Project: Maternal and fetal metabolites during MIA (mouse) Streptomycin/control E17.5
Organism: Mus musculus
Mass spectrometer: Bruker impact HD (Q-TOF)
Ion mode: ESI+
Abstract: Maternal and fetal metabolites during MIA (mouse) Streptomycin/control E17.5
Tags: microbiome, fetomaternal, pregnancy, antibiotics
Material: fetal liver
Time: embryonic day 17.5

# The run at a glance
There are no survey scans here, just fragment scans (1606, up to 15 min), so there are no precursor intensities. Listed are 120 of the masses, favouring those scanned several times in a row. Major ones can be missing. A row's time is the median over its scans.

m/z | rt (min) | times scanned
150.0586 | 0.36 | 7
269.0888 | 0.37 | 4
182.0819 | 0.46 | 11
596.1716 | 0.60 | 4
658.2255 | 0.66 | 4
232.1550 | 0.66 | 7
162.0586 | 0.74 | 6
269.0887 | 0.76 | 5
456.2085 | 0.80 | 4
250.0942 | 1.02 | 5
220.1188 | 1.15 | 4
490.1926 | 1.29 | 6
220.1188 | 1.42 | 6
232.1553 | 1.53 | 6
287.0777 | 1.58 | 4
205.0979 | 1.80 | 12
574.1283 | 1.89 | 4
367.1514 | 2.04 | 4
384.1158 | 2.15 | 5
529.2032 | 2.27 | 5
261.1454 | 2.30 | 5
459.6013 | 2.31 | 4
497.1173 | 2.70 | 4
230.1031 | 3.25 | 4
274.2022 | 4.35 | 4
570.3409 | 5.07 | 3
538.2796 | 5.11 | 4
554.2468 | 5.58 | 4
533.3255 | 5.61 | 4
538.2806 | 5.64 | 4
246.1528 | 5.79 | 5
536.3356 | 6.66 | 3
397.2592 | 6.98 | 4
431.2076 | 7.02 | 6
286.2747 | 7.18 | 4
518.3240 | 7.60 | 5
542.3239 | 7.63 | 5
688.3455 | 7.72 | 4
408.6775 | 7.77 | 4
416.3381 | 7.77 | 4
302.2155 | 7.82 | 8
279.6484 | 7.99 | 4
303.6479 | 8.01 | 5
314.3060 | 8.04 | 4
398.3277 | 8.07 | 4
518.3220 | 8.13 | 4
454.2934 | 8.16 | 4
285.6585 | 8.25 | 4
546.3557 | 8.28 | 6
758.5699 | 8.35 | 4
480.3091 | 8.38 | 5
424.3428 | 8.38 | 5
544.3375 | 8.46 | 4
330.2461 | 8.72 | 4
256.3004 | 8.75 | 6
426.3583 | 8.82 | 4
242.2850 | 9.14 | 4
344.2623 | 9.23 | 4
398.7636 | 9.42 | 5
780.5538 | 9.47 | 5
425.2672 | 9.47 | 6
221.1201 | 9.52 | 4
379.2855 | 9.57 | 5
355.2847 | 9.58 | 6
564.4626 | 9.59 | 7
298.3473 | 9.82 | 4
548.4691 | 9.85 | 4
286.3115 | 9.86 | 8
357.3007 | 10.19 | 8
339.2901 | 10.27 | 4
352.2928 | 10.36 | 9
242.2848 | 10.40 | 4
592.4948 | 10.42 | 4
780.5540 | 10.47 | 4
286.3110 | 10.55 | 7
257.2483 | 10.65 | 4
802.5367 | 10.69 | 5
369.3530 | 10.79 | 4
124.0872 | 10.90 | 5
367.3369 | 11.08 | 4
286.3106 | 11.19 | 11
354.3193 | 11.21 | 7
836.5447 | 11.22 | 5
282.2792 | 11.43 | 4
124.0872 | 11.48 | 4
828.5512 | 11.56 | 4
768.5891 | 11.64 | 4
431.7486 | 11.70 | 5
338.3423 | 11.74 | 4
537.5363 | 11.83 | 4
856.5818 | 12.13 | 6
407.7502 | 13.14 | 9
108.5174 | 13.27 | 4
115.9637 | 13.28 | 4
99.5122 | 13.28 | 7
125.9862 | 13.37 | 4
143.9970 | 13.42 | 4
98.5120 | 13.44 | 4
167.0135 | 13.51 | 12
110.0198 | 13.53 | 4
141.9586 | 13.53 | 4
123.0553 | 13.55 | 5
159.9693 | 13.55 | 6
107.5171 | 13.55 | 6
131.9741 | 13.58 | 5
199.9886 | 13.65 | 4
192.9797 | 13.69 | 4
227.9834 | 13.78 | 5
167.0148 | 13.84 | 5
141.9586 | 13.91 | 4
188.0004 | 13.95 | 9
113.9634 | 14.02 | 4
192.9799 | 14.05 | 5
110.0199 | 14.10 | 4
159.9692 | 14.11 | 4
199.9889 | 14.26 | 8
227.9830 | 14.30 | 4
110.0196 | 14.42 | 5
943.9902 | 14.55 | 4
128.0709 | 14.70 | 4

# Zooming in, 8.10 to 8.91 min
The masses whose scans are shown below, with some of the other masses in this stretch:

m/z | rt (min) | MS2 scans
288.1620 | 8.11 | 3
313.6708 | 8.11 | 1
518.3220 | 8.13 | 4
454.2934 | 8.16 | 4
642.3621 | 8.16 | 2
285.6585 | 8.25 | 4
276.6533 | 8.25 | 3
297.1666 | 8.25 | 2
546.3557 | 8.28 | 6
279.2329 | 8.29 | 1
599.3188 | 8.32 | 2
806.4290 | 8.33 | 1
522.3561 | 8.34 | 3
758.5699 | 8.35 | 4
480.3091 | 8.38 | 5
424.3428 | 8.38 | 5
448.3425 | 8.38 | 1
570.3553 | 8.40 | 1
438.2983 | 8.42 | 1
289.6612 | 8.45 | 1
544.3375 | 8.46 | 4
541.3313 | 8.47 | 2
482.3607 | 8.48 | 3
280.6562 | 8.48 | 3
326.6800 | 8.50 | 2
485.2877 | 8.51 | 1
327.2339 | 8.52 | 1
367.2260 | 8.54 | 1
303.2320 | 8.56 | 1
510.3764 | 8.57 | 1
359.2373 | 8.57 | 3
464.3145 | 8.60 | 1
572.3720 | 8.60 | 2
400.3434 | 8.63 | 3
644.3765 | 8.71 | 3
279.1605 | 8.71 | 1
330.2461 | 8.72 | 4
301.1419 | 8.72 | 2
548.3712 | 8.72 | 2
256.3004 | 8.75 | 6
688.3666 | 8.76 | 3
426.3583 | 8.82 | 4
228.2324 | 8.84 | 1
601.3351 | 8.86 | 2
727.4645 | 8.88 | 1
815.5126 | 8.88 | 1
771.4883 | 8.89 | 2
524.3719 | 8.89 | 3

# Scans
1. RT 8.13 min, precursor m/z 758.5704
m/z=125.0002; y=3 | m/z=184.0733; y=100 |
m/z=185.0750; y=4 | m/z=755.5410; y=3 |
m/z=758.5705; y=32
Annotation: phosphatidylcholine; PC 34:2; C42H80NO8P; [M+H]+.
Peak formulas, by exact mass: 184.0733: C5H15NO4P+; 758.5705: precursor

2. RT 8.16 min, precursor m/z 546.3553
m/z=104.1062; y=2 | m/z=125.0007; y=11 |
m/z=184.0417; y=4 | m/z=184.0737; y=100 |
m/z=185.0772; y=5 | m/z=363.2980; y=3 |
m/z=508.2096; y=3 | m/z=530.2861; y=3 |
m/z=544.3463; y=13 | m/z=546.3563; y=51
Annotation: Level 3: LPC 20:3 | C28H52NO7P | [M+H]+.
Peak formulas, by exact mass: 125.0007: C2H6O4P+; 184.0737: C5H15NO4P+; 546.3563: precursor

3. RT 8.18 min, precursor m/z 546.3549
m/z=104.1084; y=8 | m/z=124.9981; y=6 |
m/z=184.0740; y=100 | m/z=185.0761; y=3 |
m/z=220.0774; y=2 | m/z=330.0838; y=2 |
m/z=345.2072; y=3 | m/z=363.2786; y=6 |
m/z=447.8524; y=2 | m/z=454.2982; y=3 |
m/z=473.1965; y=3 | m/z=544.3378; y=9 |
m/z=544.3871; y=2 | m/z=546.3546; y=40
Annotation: lysophosphatidylcholine; LPC 20:3; C28H52NO7P; [M+H]+.

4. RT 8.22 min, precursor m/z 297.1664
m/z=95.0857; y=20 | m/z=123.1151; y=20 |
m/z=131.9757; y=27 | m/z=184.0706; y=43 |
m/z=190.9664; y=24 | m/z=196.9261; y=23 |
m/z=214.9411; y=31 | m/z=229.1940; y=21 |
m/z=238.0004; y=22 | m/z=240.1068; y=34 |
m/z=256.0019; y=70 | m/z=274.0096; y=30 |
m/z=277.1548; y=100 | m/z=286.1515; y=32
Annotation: Low-mass fragments fit 95.0857 C7H11+.

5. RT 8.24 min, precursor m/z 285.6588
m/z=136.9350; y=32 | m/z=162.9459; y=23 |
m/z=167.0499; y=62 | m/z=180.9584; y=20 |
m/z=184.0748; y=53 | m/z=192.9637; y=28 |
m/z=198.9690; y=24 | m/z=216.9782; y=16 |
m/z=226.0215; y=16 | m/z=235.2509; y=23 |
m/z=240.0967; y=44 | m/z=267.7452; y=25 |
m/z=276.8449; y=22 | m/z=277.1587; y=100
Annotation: Not annotated.

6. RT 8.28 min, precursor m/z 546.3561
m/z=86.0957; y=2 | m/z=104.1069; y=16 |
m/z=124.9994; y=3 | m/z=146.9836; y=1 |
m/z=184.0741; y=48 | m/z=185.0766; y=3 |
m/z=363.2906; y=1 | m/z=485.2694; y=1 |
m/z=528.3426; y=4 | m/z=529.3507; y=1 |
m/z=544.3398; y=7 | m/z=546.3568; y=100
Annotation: Tentatively the lipid LPC 20:3 (C28H52NO7P, [M+H]+). Confidence 0.55.
Peak formulas, by exact mass: 104.1069: C5H14NO+; 124.9994: C2H6O4P+; 528.3426: C28H51NO6P+ loss of H2O; 546.3568: precursor

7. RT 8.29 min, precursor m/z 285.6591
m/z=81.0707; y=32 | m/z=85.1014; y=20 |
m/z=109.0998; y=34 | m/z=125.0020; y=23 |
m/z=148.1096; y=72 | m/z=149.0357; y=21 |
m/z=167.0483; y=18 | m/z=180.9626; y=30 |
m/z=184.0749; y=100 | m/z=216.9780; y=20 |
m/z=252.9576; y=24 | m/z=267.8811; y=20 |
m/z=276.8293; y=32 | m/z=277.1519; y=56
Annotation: Low-mass fragments fit 85.1014 C6H13+, 81.0707 C6H9+.

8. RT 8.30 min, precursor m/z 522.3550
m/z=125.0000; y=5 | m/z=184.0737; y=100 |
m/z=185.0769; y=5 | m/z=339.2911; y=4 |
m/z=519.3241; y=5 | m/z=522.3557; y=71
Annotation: The ion is C26H53NO7P+. Confidence 1.00. Likely class: Glycerophospholipids.
Peak formulas, by exact mass: 125.0000: C2H6O4P+; 184.0737: C5H15NO4P+; 522.3557: precursor

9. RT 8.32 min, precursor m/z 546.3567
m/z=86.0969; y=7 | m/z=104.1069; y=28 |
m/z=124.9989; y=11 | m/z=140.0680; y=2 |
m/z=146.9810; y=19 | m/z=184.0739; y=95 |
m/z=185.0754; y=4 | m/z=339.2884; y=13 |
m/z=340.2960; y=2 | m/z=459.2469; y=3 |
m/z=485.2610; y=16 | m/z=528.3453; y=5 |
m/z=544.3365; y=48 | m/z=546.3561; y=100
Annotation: Tentatively the lipid LPC 20:3 (C28H52NO7P, [M+H]+). Confidence 0.53.
Peak formulas, by exact mass: 86.0969: C5H12N+; 104.1069: C5H14NO+; 124.9989: C2H6O4P+; 184.0739: C5H15NO4P+; 339.2884: C21H39O3+; 528.3453: C28H51NO6P+ loss of H2O; 546.3561: precursor

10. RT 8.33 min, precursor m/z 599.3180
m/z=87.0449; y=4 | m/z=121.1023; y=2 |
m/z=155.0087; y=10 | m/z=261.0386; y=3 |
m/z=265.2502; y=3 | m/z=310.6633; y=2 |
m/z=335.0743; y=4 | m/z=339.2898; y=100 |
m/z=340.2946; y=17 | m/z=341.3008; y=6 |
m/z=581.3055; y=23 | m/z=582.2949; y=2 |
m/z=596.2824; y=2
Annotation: Likely formula C27H51O12P ([M+H]+, ion C27H52O12P+). Confidence 0.93. Likely class: Glycerophospholipids.
Peak formulas, by exact mass: 87.0449: C4H7O2+; 335.0743: C9H20O11P+; 339.2898: C21H39O3+; 581.3055: C27H50O11P+ loss of H2O

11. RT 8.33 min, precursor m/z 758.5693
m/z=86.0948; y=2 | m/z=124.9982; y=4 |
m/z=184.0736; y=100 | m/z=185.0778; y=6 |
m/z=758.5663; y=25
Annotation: Tentatively the lipid PC 34:2 (C42H80NO8P, [M+H]+). Confidence 0.54.
Peak formulas, by exact mass: 184.0736: C5H15NO4P+; 758.5663: precursor

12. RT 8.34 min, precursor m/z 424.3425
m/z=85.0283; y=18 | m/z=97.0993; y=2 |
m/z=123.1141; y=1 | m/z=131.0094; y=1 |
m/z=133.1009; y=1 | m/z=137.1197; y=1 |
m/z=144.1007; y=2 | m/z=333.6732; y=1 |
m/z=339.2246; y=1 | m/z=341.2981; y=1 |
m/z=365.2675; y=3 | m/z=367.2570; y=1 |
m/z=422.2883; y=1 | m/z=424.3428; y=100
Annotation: CAR 18:2, C25H45NO4, [M+H]+; acylcarnitine by its class-specific fragments.
Peak formulas, by exact mass: 85.0283: C4H5O2+; 133.1009: C10H13+; 144.1007: C7H14NO2+; 365.2675: C22H37O4+ loss of C3H9N; 424.3428: precursor

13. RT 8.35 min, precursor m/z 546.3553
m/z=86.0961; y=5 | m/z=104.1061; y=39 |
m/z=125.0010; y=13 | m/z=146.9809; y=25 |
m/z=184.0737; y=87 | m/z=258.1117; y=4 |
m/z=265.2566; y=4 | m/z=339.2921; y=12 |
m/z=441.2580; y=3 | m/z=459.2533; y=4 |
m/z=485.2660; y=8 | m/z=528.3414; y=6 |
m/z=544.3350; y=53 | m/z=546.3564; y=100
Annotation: Tentatively the lipid LPC 20:3 (C28H52NO7P, [M+H]+). Confidence 0.52.
Peak formulas, by exact mass: 86.0961: C5H12N+; 104.1061: C5H14NO+; 125.0010: C2H6O4P+; 184.0737: C5H15NO4P+; 339.2921: C21H39O3+; 459.2533: C23H40O7P+ loss of C5H13N; 528.3414: C28H51NO6P+ loss of H2O; 546.3564: precursor

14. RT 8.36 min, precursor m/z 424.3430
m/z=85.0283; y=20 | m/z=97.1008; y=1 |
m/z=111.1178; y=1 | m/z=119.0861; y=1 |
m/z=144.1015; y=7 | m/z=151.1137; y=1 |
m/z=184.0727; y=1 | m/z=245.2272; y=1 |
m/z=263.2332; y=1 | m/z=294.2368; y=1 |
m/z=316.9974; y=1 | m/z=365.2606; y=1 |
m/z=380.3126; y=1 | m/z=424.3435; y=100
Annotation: The ion is C25H46NO4+. Confidence 1.00. Likely class: Fatty Acyls.
Peak formulas, by exact mass: 85.0283: C4H5O2+; 97.1008: C7H13+; 119.0861: C9H11+; 144.1015: C7H14NO2+; 245.2272: C18H29+; 380.3126: C23H42NO3+ loss of C2H4O; 424.3435: precursor

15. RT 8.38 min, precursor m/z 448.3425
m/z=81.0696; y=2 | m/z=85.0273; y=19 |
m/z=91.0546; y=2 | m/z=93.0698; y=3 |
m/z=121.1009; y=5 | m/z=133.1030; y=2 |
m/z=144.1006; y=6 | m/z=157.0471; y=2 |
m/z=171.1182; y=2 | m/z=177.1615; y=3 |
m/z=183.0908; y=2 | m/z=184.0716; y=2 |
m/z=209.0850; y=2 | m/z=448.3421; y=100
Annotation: The ion is C27H46NO4+. Confidence 0.96.
Peak formulas, by exact mass: 81.0696: C6H9+; 85.0273: C4H5O2+; 91.0546: C7H7+; 93.0698: C7H9+; 121.1009: C9H13+; 144.1006: C7H14NO2+; 171.1182: C13H15+; 448.3421: precursor

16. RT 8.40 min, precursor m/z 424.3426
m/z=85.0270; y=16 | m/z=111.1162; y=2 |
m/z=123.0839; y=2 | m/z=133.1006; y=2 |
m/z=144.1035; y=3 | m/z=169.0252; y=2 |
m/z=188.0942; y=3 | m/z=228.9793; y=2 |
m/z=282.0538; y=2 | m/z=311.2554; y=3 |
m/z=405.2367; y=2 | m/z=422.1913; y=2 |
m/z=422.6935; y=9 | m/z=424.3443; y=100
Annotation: Ion formula probably C25H46NO4+.

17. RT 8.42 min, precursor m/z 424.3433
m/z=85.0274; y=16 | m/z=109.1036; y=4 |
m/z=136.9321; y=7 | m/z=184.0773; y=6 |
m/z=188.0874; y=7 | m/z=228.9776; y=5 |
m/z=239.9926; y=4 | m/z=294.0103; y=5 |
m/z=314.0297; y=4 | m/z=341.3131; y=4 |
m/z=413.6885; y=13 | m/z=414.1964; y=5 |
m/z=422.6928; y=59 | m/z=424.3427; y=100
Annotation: The ion is C25H46NO4+. This scan alone may not settle the call.

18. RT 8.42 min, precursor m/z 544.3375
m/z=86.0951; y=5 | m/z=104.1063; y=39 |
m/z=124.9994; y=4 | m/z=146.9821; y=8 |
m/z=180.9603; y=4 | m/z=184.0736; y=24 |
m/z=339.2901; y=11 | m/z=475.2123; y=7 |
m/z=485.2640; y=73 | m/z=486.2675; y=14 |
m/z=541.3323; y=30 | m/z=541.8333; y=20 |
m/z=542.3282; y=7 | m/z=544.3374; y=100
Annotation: Likely formula C26H52NO7P ([M+Na]+, ion C26H52NNaO7P+). Confidence 0.96. Likely class: Glycerophospholipids.
Peak formulas, by exact mass: 86.0951: C5H12N+; 104.1063: C5H14NO+; 146.9821: C2H5NaO4P+; 339.2901: C21H39O3+; 485.2640: C23H43NaO7P+ loss of C3H9N; 544.3374: precursor

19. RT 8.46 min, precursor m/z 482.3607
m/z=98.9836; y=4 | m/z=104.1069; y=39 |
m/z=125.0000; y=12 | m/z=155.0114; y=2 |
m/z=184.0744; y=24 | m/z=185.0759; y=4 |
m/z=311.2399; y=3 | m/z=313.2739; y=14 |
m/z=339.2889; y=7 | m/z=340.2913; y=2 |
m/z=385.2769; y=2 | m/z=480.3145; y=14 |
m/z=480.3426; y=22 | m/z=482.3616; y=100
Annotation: Probably LPC O-16:0, C24H52NO6P, as [M+H]+. This scan alone may not settle the call. Confidence 0.71.
Peak formulas, by exact mass: 98.9836: H4O4P+; 104.1069: C5H14NO+; 125.0000: C2H6O4P+; 313.2739: C19H37O3+; 339.2889: C21H39O3+; 482.3616: precursor

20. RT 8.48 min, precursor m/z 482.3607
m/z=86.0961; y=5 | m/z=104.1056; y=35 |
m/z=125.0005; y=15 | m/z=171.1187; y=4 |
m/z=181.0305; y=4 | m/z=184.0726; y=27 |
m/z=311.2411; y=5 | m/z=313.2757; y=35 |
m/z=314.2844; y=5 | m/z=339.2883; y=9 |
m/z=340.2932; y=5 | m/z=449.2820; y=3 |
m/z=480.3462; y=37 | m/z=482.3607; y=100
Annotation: The ion is C24H53NO6P+. Confidence 0.98. Likely class: Glycerophospholipids.
Peak formulas, by exact mass: 86.0961: C5H12N+; 104.1056: C5H14NO+; 125.0005: C2H6O4P+; 184.0726: C5H15NO4P+; 314.2844: C22H36N+; 339.2883: C21H39O3+; 482.3607: precursor

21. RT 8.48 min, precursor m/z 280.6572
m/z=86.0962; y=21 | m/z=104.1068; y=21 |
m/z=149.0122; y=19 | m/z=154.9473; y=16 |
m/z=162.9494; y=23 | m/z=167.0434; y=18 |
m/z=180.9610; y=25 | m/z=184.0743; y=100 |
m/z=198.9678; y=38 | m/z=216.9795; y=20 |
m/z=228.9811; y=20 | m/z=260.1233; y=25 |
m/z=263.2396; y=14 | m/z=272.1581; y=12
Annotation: Reads as inorganic or metal-containing ion. This scan alone may not settle the call. Confidence 0.59.

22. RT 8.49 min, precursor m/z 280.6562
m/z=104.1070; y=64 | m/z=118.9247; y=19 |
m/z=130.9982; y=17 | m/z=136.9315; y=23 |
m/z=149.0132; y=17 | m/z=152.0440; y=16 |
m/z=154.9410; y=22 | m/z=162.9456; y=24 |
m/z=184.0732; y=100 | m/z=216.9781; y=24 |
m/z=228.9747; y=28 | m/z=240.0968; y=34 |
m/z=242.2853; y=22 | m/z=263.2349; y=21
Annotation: Reads as inorganic or metal-containing ion. This scan alone may not settle the call. Confidence 0.73.

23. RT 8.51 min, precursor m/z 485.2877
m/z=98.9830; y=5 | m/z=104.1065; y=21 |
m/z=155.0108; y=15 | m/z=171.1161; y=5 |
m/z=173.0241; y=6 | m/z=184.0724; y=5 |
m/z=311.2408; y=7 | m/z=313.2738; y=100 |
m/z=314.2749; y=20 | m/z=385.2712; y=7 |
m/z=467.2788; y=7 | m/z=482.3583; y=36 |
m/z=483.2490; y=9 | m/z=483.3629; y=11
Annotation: Probably LPG 16:0, C22H45O9P, as [M+H]+. Confidence 0.73.
Peak formulas, by exact mass: 98.9830: H4O4P+; 155.0108: C3H8O5P+; 171.1161: C13H15+; 313.2738: C19H37O3+; 385.2712: C18H42O6P+; 467.2788: C22H44O8P+ loss of H2O

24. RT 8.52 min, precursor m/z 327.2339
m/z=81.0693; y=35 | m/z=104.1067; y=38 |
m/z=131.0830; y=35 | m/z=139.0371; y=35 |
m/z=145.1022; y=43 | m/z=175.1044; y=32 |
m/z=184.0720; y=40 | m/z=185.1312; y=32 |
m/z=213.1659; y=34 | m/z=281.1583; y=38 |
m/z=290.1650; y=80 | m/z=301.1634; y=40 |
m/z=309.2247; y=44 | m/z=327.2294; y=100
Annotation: Losses from the precursor: H2O to 309.2247. Low-mass fragments fit 145.1022 C11H13+, 104.1067 C5H14NO+. Possible markers: 104.1067 (choline).

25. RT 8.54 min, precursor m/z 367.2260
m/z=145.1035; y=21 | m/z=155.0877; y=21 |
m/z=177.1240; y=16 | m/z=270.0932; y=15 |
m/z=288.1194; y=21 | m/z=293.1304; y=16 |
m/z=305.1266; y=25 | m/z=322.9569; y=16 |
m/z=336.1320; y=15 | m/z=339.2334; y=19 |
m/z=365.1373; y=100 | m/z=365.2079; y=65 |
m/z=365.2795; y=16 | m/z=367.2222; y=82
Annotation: No confident match or formula.

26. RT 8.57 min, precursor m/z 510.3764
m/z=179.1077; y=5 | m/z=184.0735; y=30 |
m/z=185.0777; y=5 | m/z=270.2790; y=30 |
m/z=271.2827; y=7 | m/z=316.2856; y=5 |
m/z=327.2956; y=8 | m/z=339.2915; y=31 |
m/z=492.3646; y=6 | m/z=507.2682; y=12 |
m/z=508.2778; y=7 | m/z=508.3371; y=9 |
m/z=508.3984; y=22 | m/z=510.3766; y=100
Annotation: Losses from the precursor: H2O to 492.3646.

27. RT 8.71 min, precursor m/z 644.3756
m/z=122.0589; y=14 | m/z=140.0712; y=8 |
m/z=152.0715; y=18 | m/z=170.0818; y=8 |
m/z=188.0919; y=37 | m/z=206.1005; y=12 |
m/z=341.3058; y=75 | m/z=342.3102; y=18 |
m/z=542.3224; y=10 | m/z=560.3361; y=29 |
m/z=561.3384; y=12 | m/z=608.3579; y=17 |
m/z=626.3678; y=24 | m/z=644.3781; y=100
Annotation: Likely formula C29H58NO12P ([M+H]+, ion C29H59NO12P+). Confidence 0.94. Likely class: Glycerophospholipids.
Chance of each structure for C29H58NO12P [M+H]+: 0.30 CCCCCCCCCCCCCCCCCC(=O)OCC(O)COP(=O)(O)OCCNCC1(O)OCC(O)C(O)C1O; 0.17 CCCCCCCCCCCCCCCCCC(=O)OC(CO)COP(=O)(O)OCCNCC1(O)OCC(O)C(O)C1O; 0.53 something else
Peak formulas, by exact mass: 122.0589: C7H8NO+; 140.0712: C7H10NO2+; 152.0715: C8H10NO2+; 170.0818: C8H12NO3+; 188.0919: C8H14NO4+; 206.1005: C8H16NO5+; 341.3058: C21H41O3+; 542.3224: C28H49NO7P+; 560.3361: C28H51NO8P+; 608.3579: C29H55NO10P+ loss of 2 H2O; 626.3678: C29H57NO11P+ loss of H2O; 644.3781: precursor

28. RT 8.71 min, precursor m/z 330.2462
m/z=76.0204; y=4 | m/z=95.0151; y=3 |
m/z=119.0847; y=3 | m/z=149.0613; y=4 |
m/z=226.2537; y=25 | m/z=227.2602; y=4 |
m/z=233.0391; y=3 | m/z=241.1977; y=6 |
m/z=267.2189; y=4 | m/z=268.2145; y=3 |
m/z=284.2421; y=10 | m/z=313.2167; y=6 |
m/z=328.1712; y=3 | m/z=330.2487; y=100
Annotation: Ion formula probably C18H36NO2S+. Confidence 0.55.
Peak formulas, by exact mass: 76.0204: C2H6NS+; 95.0151: C2H7O2S+; 119.0847: C9H11+; 226.2537: C15H32N+; 241.1977: C15H29S+ loss of C3H7NO2; 284.2421: C17H34NS+ loss of CH2O2; 313.2167: C18H33O2S+ loss of NH3; 330.2487: precursor

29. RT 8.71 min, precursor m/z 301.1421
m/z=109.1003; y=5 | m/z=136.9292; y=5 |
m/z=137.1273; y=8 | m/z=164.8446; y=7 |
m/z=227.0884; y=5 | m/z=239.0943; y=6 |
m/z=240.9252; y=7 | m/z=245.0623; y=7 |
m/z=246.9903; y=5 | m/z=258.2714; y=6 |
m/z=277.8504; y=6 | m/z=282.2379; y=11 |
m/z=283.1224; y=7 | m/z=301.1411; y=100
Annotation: The ion is C16H22NaO4+. Another ion of the same compound would help confirm this.

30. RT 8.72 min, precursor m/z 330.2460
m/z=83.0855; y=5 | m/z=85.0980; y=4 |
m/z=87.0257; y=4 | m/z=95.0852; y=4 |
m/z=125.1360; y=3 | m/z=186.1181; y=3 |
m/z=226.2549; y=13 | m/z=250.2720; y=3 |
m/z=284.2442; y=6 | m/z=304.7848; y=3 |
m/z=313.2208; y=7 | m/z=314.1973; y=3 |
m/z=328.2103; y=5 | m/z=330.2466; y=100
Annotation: Losses from the precursor: NH3 to 313.2208. Low-mass fragments fit 83.0855 C6H11+.

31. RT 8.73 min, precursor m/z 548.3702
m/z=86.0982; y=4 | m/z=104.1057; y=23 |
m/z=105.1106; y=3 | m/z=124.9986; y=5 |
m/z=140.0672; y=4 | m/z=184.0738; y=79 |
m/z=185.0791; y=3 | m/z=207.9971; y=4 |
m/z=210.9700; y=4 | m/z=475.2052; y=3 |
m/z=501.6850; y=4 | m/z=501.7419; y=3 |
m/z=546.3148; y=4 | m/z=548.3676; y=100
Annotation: Lipid: LPC 20:2 (C28H54NO7P, [M+H]+).
Peak formulas, by exact mass: 104.1057: C5H14NO+; 124.9986: C2H6O4P+; 184.0738: C5H15NO4P+; 548.3676: precursor

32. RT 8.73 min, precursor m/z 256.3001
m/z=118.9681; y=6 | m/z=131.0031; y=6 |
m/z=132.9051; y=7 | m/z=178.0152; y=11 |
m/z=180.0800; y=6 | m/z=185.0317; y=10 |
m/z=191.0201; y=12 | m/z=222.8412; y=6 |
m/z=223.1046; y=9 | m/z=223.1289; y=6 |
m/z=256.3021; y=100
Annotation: Ion formula probably C17H38N+.

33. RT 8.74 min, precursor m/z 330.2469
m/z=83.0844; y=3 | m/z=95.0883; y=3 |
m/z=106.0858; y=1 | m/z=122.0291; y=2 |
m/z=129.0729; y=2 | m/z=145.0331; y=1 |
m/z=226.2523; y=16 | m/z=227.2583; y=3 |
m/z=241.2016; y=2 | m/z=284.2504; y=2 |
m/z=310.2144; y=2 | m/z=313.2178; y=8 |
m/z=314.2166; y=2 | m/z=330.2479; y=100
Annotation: Formula candidates: C18H36NO2S+ 0.31. Low-mass fragments fit 106.0858 C4H12NO2+, 83.0844 C6H11+.

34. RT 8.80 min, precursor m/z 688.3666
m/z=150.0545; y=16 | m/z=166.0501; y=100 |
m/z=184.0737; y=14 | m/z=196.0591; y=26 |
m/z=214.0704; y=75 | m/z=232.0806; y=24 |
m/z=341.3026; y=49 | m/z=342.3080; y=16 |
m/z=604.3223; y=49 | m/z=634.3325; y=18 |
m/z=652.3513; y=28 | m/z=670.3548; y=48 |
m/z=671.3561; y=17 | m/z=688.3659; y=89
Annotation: Formula candidates: C37H54NO11+ 0.55. If right, neutral C37H53NO11, [M+H]+. Under C37H54NO11+: fragments: 670.3548 C37H52NO10+, 652.3513 C37H50NO9+, 634.3325 C37H48NO8+, 604.3223 C36H46NO7+, 341.3026 C21H41O3+, 232.0806 C9H14NO6+, 214.0704 C9H12NO5+, 196.0591 C9H10NO4+, 166.0501 C8H8NO3+, 150.0545 C8H8NO2+. Losses from the precursor: H2O to 670.3548, 3 H2O to 634.3325.

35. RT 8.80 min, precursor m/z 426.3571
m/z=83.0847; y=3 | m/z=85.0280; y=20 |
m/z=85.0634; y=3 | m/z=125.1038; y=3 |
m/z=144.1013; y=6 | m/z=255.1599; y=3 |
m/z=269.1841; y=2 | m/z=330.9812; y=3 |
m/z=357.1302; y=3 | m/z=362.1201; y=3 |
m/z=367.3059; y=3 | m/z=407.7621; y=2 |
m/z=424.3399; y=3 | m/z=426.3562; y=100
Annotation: Ion formula probably C25H48NO4+. Confidence 0.89. Likely class: Fatty Acyls.
Peak formulas, by exact mass: 83.0847: C6H11+; 85.0280: C4H5O2+; 85.0634: C5H9O+; 144.1013: C7H14NO2+; 255.1599: C14H23O4+; 426.3562: precursor

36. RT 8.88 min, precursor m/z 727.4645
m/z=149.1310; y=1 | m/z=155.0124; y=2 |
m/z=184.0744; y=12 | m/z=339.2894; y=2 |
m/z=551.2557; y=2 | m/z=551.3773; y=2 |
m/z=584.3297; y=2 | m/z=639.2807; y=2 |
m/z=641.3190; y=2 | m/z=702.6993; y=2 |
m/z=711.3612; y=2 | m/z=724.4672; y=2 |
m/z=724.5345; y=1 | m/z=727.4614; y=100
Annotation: No annotation.

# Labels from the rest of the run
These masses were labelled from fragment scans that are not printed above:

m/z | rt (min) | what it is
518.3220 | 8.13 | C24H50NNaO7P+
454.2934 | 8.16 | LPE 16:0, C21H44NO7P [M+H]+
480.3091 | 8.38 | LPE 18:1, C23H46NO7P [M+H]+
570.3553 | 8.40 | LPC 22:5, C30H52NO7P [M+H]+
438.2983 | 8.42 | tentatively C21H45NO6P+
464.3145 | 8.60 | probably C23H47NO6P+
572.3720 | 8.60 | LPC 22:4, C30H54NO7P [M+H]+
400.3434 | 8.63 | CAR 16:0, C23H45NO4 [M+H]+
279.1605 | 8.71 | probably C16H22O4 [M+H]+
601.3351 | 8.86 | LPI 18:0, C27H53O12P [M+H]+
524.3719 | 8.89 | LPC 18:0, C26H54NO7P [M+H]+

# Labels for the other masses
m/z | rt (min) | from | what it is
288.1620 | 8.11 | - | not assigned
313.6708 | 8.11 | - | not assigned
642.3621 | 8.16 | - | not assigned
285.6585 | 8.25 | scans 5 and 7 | not assigned
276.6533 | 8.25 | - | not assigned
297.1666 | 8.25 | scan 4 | not assigned
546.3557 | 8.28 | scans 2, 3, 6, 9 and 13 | LPC 20:3, C28H52NO7P [M+H]+
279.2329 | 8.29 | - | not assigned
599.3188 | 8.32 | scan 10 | probably C27H51O12P [M+H]+
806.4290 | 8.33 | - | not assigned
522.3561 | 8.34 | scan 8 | C26H53NO7P+
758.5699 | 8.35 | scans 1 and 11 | PC 34:2, C42H80NO8P [M+H]+
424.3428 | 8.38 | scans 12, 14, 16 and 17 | CAR 18:2, C25H45NO4 [M+H]+
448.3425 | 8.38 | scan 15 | C27H46NO4+
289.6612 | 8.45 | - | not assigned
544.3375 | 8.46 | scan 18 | probably C26H52NO7P [M+Na]+
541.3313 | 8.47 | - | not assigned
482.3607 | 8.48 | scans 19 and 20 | likely LPC O-16:0, C24H52NO6P [M+H]+
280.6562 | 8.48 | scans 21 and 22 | probably an inorganic or metal-containing ion
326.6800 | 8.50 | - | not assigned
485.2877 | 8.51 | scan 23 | likely LPG 16:0, C22H45O9P [M+H]+
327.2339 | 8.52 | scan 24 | not assigned
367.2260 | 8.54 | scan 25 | not assigned
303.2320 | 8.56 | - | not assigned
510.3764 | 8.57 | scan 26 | not assigned
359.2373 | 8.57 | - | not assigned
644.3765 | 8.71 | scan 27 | probably C29H58NO12P [M+H]+
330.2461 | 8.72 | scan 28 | tentatively C18H36NO2S+
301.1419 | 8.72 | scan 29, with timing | probably [M+Na]+ of the molecule that gives 279.1605 (C16H22O4)
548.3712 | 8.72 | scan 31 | LPC 20:2, C28H54NO7P [M+H]+
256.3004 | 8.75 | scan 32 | tentatively C17H38N+
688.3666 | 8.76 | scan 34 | not assigned
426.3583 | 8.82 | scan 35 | tentatively C25H48NO4+
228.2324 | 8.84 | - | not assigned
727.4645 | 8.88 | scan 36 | not assigned
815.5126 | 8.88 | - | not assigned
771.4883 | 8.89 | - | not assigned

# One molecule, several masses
- At 8.71 min, 2 masses probably come from one molecule, C16H22O4: 279.1605 [M+H]+ and 301.1419 [M+Na]+.